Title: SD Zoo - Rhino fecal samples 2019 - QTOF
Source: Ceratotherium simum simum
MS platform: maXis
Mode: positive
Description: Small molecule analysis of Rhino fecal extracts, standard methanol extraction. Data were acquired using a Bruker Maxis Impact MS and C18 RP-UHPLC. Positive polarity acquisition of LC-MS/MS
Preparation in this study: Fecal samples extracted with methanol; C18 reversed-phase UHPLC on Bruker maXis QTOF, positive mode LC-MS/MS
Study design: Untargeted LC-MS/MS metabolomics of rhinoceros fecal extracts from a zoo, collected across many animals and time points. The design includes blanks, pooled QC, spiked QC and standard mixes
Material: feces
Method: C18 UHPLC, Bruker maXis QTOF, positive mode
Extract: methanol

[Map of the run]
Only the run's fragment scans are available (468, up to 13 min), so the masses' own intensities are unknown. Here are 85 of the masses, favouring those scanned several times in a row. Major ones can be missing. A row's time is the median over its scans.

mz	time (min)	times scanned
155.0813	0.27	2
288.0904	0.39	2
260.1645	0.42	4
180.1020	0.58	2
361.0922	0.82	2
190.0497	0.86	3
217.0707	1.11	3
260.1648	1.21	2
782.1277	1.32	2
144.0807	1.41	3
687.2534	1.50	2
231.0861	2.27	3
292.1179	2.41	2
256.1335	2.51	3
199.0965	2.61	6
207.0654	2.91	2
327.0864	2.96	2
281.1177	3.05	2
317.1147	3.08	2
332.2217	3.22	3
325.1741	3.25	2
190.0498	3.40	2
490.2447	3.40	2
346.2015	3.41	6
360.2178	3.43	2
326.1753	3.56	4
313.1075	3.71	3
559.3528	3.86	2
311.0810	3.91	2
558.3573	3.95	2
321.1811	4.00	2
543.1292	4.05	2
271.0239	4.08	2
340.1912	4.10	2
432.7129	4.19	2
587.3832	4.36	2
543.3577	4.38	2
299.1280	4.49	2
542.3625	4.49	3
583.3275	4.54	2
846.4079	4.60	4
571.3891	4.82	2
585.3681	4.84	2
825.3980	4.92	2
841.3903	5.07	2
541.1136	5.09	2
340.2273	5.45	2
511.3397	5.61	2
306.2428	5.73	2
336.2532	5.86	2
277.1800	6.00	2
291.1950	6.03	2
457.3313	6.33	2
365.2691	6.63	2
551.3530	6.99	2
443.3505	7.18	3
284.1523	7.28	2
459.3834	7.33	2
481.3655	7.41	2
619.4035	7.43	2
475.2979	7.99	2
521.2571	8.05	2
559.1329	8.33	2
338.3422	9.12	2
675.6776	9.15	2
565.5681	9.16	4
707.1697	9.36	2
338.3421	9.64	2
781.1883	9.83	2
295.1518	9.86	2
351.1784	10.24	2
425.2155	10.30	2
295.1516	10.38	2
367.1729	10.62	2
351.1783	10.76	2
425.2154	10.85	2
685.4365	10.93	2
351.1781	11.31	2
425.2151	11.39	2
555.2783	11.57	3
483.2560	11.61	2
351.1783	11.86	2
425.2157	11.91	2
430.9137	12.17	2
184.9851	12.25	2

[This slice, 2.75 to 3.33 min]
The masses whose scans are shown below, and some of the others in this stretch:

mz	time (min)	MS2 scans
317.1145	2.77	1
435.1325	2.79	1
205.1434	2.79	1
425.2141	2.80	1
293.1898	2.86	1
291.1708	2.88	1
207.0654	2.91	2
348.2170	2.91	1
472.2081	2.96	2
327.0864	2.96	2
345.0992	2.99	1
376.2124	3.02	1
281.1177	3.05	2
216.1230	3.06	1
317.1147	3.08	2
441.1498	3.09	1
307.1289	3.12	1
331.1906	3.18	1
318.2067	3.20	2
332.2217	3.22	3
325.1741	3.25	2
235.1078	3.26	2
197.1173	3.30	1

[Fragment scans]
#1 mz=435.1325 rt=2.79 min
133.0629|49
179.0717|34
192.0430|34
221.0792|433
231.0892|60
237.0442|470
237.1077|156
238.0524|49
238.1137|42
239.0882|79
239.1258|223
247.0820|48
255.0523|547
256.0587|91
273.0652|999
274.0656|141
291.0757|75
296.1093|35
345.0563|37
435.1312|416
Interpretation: Tentative formulas, best first: C19H23N4O6S+ 0.10. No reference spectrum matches.

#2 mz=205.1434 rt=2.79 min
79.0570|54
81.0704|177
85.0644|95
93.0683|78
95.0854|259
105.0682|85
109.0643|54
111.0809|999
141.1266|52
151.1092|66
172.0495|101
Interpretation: Ion formula C10H21O4+; adduct and structure open. Estimated probability 0.98.
Ranked candidates for C10H20O4 [M+H]+: p-Menthane-1,2,8,9-tetrol, CC1(O)CCC(C(C)(O)CO)CC1O, p=0.07; CC(CO)C1CCC(C)(C(O)CO)O1 (in silico), p=0.04; not listed, p=0.89
Assigned peaks: m/z 81.0704 C6H9+; m/z 85.0644 C5H9O+ (C5H12O3 lost); m/z 95.0854 C7H11+; m/z 109.0643 C7H9O+; m/z 111.0809 C7H11O+; m/z 141.1266 C9H17O+ (CH2O2 + H2O lost)

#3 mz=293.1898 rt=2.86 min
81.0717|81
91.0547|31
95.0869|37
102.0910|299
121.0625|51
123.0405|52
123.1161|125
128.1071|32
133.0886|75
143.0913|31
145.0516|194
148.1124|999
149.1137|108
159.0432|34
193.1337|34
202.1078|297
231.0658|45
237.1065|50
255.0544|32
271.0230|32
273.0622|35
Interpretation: Low-mass fragments fit 123.1161 C9H15+. No confident formula. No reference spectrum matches.

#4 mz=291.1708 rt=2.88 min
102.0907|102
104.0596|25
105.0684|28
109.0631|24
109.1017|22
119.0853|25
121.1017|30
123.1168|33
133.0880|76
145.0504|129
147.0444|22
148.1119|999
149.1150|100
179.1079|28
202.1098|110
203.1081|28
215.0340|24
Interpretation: Likely formula C16H22N2O3 ([M+H]+, ion C16H23N2O3+). Estimated probability 0.73.
Assigned peaks: m/z 102.0907 C5H12NO+ (C11H11NO2 lost); m/z 148.1119 C10H14N+ (C6H9NO3 lost); m/z 202.1098 C12H14N2O+•

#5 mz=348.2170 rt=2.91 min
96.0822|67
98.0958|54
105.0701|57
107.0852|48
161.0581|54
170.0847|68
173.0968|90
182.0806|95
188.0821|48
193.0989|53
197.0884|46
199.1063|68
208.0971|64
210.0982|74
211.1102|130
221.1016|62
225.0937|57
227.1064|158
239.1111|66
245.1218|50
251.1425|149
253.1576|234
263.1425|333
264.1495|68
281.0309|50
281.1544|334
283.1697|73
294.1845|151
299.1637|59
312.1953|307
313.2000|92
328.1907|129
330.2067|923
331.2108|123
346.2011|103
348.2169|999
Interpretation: Likely formula C20H29NO4 ([M+H]+, ion C20H30NO4+). Estimated probability 0.92.
Ranked candidates for C20H29NO4 [M+H]+: C=C1CC23CCC4C5(C)CNC6C4(CC(O)C5)C2C(O)C1C(O)C63O (in silico), p=0.08; C=C1CC23CCC4C5(C)CNC6C2C(O)C1C(O)C3(O)C64CC(O)C5 (in silico), p=0.03; not listed, p=0.89
Assigned peaks: m/z 98.0958 C6H12N+; m/z 105.0701 C8H9+; m/z 107.0852 C8H11+; m/z 173.0968 C12H13O+ (C8H17NO3 lost); m/z 182.0806 C9H12NO3+ (C11H18O lost); m/z 208.0971 C11H14NO3+ (C9H16O lost); m/z 251.1425 C18H19O+; m/z 253.1576 C18H21O+; m/z 263.1425 C19H19O+; m/z 281.1544 C19H21O2+; m/z 283.1697 C19H23O2+; m/z 294.1845 C20H24NO+ (3 H2O lost); m/z 299.1637 C19H23O3+; m/z 312.1953 C20H26NO2+ (2 H2O lost); m/z 330.2067 C20H28NO3+ (H2O lost); m/z 348.2169 C20H30NO4+ precursor

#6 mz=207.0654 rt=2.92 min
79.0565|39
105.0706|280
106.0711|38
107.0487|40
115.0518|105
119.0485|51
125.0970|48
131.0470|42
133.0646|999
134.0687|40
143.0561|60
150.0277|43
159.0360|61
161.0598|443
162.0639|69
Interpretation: Likely formula C11H10O4 ([M+H]+, ion C11H11O4+). Estimated probability 0.72.
Assigned peaks: m/z 105.0706 C8H9+ (C3H2O4 lost); m/z 119.0485 C8H7O+ (C3H4O3 lost); m/z 133.0646 C9H9O+ (C2H2O3 lost); m/z 161.0598 C10H9O2+ (CH2O2 lost)

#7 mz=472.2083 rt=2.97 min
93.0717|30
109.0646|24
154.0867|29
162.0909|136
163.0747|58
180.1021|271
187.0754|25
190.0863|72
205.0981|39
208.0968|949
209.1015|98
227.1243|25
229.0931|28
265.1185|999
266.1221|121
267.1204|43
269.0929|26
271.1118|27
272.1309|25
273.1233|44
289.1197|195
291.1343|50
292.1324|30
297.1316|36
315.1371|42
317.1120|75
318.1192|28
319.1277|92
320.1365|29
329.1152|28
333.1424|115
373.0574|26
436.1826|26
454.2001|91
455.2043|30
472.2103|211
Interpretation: Ion formula C24H30N3O7+; adduct and structure open. Estimated probability 0.94.
Assigned peaks: m/z 162.0909 C10H12NO+; m/z 163.0747 C10H11O2+; m/z 180.1021 C10H14NO2+; m/z 190.0863 C11H12NO2+; m/z 208.0968 C11H14NO3+; m/z 265.1185 C13H17N2O4+; m/z 273.1233 C15H17N2O3+ (C9H13NO4 lost); m/z 289.1197 C15H17N2O4+ (C9H13NO3 lost); m/z 291.1343 C15H19N2O4+ (C9H11NO3 lost); m/z 315.1371 C22H19O2+; m/z 317.1120 C16H17N2O5+ (C8H13NO2 lost); m/z 319.1277 C16H19N2O5+ (C8H11NO2 lost); m/z 472.2103 C24H30N3O7+ precursor

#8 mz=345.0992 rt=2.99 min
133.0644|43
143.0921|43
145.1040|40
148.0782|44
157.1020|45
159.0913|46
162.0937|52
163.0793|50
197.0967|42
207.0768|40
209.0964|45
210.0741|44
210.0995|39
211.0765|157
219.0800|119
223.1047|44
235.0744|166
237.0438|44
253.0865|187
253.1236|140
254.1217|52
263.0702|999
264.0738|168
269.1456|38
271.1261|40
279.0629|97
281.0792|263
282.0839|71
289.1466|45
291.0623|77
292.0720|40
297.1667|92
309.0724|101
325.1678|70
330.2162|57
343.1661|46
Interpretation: Tentative composition C18H17O7+. A better scan would help confirm this. Estimated probability 0.67.
Assigned peaks: m/z 133.0644 C9H9O+; m/z 157.1020 C12H13+ (C6H4O7 lost); m/z 197.0967 C14H13O+ (C4H4O6 lost); m/z 209.0964 C15H13O+ (C3H4O6 lost); m/z 211.0765 C14H11O2+ (C4H6O5 lost); m/z 219.0800 C16H11O+ (C2H6O6 lost); m/z 235.0744 C16H11O2+ (C2H6O5 lost); m/z 253.0865 C16H13O3+ (C2H4O4 lost); m/z 263.0702 C17H11O3+

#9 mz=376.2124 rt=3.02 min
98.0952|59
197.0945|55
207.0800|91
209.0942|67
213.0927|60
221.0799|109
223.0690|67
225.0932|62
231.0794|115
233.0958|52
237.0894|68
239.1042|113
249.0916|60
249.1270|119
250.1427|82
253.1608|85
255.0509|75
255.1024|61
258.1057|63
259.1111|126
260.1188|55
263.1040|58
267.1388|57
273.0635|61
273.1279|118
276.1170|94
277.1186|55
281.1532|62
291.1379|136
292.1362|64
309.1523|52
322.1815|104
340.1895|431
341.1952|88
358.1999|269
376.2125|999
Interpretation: Tentative composition C21H30NO5+.

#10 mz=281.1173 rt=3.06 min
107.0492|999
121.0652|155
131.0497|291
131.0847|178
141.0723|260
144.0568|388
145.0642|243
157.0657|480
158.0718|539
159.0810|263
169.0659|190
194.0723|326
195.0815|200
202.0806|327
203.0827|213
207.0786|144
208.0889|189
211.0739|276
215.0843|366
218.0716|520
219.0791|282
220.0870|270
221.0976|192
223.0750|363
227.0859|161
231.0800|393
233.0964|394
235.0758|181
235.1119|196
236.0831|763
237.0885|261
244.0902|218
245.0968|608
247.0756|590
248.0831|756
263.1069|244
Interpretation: Ion formula C18H17O3+; adduct and structure open. Estimated probability 1.00.
Assigned peaks: m/z 107.0492 C7H7O+ (C11H10O2 lost); m/z 121.0652 C8H9O+ (C10H8O2 lost); m/z 131.0497 C9H7O+ (C9H10O2 lost); m/z 131.0847 C10H11+ (C8H6O3 lost); m/z 144.0568 C10H8O+•; m/z 145.0642 C10H9O+ (C8H8O2 lost); m/z 157.0657 C11H9O+ (C7H8O2 lost); m/z 158.0718 C11H10O+•; m/z 159.0810 C11H11O+ (C7H6O2 lost); m/z 194.0723 C14H10O+•; m/z 195.0815 C14H11O+ (C4H6O2 lost); m/z 208.0889 C15H12O+•; m/z 218.0716 C16H10O+•; m/z 223.0750 C15H11O2+ (C3H6O lost); m/z 227.0859 C18H11+ (3 H2O lost); m/z 231.0800 C17H11O+; m/z 233.0964 C17H13O+ (CH4O2 lost); m/z 235.0758 C16H11O2+ (C2H6O lost); m/z 235.1119 C17H15O+ (CH2O2 lost); m/z 236.0831 C16H12O2+•; m/z 245.0968 C18H13O+ (2 H2O lost); m/z 247.0756 C17H11O2+; m/z 248.0831 C17H12O2+•; m/z 263.1069 C18H15O2+ (H2O lost)

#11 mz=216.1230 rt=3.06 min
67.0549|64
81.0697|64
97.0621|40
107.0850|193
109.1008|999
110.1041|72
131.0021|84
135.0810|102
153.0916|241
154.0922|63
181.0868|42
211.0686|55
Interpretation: Likely formula C10H14O4 ([M+NH4]+, ion C10H18NO4+). Estimated probability 0.99.
Ranked candidates for C10H14O4 [M+NH4]+: Camphanic acid, CC12CCC(C(=O)O)(OC1=O)C2(C)C, p=0.27; CC1CC2(C)CC(C(=O)O2)C1C(=O)O, p=0.11; 3,3,8-trimethyl-2,7-dioxaspiro[4.4]nonane-1,6-dione, CC1CC2(CC(C)(C)OC2=O)C(=O)O1, p=0.04; not listed, p=0.58
Assigned peaks: m/z 67.0549 C5H7+ (C5H11NO4 lost); m/z 81.0697 C6H9+ (C4H9NO4 lost); m/z 107.0850 C8H11+ (C2H7NO4 lost); m/z 109.1008 C8H13+ (C2H5NO4 lost); m/z 135.0810 C9H11O+; m/z 153.0916 C9H13O2+ (CH5NO2 lost); m/z 181.0868 C10H13O3+ (H2O + NH3 lost)

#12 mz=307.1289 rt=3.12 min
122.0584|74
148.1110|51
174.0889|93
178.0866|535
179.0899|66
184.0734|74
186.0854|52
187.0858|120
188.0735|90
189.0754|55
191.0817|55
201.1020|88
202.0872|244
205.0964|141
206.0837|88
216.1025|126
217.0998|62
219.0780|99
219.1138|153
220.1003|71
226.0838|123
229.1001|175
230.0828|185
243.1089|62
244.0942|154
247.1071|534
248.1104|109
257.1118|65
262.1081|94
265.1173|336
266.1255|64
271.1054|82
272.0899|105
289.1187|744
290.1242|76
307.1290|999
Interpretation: Ion formula C15H19N2O5+; adduct and structure open. Estimated probability 0.98.
Assigned peaks: m/z 178.0866 C10H12NO2+ (C5H7NO3 lost); m/z 187.0858 C11H11N2O+ (C4H8O4 lost); m/z 189.0754 C8H13O5+ (C7H6N2 lost); m/z 191.0817 C10H11N2O2+ (C5H8O3 lost); m/z 201.1020 C12H13N2O+ (C3H6O4 lost); m/z 202.0872 C12H12NO2+ (C3H7NO3 lost); m/z 205.0964 C11H13N2O2+ (C4H6O3 lost); m/z 206.0837 C14H10N2+•; m/z 216.1025 C13H14NO2+ (C2H5NO3 lost); m/z 219.1138 C12H15N2O2+ (C3H4O3 lost); m/z 226.0838 C11H14O5+•; m/z 247.1071 C13H15N2O3+ (C2H4O2 lost); m/z 262.1081 C14H16NO4+ (CH3NO lost); m/z 265.1173 C13H17N2O4+ (C2H2O lost); m/z 289.1187 C15H17N2O4+ (H2O lost); m/z 307.1290 C15H19N2O5+ precursor

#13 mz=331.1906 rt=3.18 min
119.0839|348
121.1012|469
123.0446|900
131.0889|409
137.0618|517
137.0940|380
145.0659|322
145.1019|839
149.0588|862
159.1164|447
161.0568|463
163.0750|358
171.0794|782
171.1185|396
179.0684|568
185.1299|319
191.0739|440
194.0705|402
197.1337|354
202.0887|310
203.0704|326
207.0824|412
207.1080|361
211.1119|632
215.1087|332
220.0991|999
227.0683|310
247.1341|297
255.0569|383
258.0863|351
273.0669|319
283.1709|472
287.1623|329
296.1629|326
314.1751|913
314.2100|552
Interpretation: Tentative composition C20H27O4+. Much of the strong signal is not assigned to this ion.

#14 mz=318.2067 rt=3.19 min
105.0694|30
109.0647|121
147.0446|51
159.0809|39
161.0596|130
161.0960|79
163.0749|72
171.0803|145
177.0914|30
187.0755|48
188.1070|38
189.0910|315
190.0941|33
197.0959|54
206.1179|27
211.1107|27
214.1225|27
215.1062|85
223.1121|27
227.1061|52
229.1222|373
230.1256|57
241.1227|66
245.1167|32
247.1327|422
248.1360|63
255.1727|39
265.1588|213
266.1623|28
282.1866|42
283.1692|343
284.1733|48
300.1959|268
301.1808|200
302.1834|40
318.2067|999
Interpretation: Ion formula C19H28NO3+; adduct and structure open. Estimated probability 0.98.
Assigned peaks: m/z 105.0694 C8H9+; m/z 109.0647 C7H9O+; m/z 147.0446 C9H7O2+ (C10H21NO lost); m/z 159.0809 C11H11O+ (C8H17NO2 lost); m/z 161.0596 C10H9O2+ (C9H19NO lost); m/z 161.0960 C11H13O+ (C8H15NO2 lost); m/z 163.0749 C10H11O2+ (C9H17NO lost); m/z 171.0803 C12H11O+ (C7H17NO2 lost); m/z 177.0914 C11H13O2+ (C8H15NO lost); m/z 187.0755 C12H11O2+ (C7H17NO lost); m/z 188.1070 C12H14NO+ (C7H14O2 lost); m/z 189.0910 C12H13O2+ (C7H15NO lost); m/z 206.1179 C12H16NO2+ (C7H12O lost); m/z 214.1225 C14H16NO+ (C5H12O2 lost); m/z 215.1062 C14H15O2+ (C5H13NO lost); m/z 223.1121 C16H15O+; m/z 229.1222 C15H17O2+ (C4H11NO lost); m/z 241.1227 C16H17O2+; m/z 245.1167 C15H17O3+ (C4H11N lost); m/z 247.1327 C15H19O3+ (C4H9N lost); m/z 265.1588 C19H21O+ (2 H2O + NH3 lost); m/z 282.1866 C19H24NO+ (2 H2O lost); m/z 283.1692 C19H23O2+ (H2O + NH3 lost); m/z 300.1959 C19H26NO2+ (H2O lost); m/z 301.1808 C19H25O3+ (NH3 lost); m/z 318.2067 C19H28NO3+ precursor

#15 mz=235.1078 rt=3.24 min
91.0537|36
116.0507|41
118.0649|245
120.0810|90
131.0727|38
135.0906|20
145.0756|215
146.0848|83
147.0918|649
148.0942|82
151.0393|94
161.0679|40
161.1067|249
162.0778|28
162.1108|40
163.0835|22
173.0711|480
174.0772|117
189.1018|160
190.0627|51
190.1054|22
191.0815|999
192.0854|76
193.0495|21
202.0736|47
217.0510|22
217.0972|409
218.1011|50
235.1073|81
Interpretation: Tentatively 4-(2-hydroxyethyl)-6,7-dimethyl-1H-quinoxaline-2,3-dione, Cc1cc2[nH]c(=O)c(=O)n(CCO)c2cc1C (C12H14N2O3, [M+H]+). Estimated probability 0.57.
Ranked candidates for C12H14N2O3 [M+H]+: 4-(2-hydroxyethyl)-6,7-dimethyl-1H-quinoxaline-2,3-dione, Cc1cc2[nH]c(=O)c(=O)n(CCO)c2cc1C, p=0.57; not listed, p=0.43
Assigned peaks: m/z 118.0649 C8H8N+ (C4H7NO3 lost); m/z 120.0810 C8H10N+ (C4H5NO3 lost); m/z 145.0756 C9H9N2+ (C3H6O3 lost); m/z 147.0918 C9H11N2+ (C3H4O3 lost); m/z 151.0393 C8H7O3+ (C4H8N2 lost); m/z 161.1067 C10H13N2+ (C2H2O3 lost); m/z 173.0711 C10H9N2O+ (C2H6O2 lost); m/z 189.1018 C11H13N2O+ (CH2O2 lost); m/z 191.0815 C10H11N2O2+ (C2H4O lost); m/z 217.0972 C12H13N2O2+ (H2O lost); m/z 235.1073 C12H15N2O3+ precursor

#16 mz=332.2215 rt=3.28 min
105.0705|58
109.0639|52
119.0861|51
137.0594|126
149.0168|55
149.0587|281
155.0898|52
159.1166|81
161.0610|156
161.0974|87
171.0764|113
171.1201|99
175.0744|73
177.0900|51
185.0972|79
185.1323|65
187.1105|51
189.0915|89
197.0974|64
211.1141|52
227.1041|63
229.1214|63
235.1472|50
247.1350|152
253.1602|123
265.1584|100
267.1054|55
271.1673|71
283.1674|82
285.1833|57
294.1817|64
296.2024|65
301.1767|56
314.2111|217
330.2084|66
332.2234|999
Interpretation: Tentative composition C20H30NO3+.

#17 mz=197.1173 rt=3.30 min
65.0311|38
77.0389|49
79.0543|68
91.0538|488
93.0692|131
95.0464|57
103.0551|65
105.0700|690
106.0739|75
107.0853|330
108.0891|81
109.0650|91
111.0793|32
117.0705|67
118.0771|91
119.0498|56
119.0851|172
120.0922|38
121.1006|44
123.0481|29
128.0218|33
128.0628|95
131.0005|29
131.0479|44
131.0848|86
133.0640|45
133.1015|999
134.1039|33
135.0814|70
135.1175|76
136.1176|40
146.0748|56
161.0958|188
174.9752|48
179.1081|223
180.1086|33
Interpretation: C11H16O3, [M+H]+: Loliolide or an isomer (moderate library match). CC1(C)CC(O)CC2(C)OC(=O)C=C12. Belongs to Organoheterocyclic compounds > Benzofurans.
Assigned peaks: m/z 77.0389 C6H5+ (C5H12O3 lost); m/z 79.0543 C6H7+ (C5H10O3 lost); m/z 91.0538 C7H7+ (C4H10O3 lost); m/z 93.0692 C7H9+ (C4H8O3 lost); m/z 103.0551 C8H7+; m/z 105.0700 C8H9+ (C3H8O3 lost); m/z 107.0853 C8H11+ (C3H6O3 lost); m/z 109.0650 C7H9O+ (C4H8O2 lost); m/z 117.0705 C9H9+; m/z 119.0851 C9H11+ (C2H6O3 lost); m/z 131.0848 C10H11+; m/z 133.0640 C9H9O+; m/z 133.1015 C10H13+ (CH2O2 + H2O lost); m/z 135.0814 C9H11O+ (C2H6O2 lost); m/z 135.1175 C10H15+ (CH2O3 lost); m/z 161.0958 C11H13O+ (2 H2O lost)

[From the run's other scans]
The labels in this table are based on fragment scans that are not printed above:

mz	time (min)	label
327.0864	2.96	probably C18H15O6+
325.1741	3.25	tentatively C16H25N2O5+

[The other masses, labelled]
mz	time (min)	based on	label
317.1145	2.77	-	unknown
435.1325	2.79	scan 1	unknown
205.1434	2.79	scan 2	C10H21O4+
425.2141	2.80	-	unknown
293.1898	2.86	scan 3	unknown
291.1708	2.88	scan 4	probably C16H22N2O3 [M+H]+
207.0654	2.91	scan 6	probably C11H10O4 [M+H]+
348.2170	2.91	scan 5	probably C20H29NO4 [M+H]+
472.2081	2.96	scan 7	C24H30N3O7+
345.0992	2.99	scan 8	tentatively C18H17O7+
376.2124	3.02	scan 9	tentatively C21H30NO5+
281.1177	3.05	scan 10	C18H17O3+
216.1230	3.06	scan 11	probably C10H14O4 [M+NH4]+
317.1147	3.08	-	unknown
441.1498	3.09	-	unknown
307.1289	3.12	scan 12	C15H19N2O5+
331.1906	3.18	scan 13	tentatively C20H27O4+ (the spectrum may be mixed)
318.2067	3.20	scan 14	C19H28NO3+
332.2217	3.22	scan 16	tentatively C20H30NO3+
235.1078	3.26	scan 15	tentatively 4-(2-hydroxyethyl)-6,7-dimethyl-1H-quinoxaline-2,3-dione, C12H14N2O3 [M+H]+
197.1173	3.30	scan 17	tentatively Loliolide or an isomer, C11H16O3 [M+H]+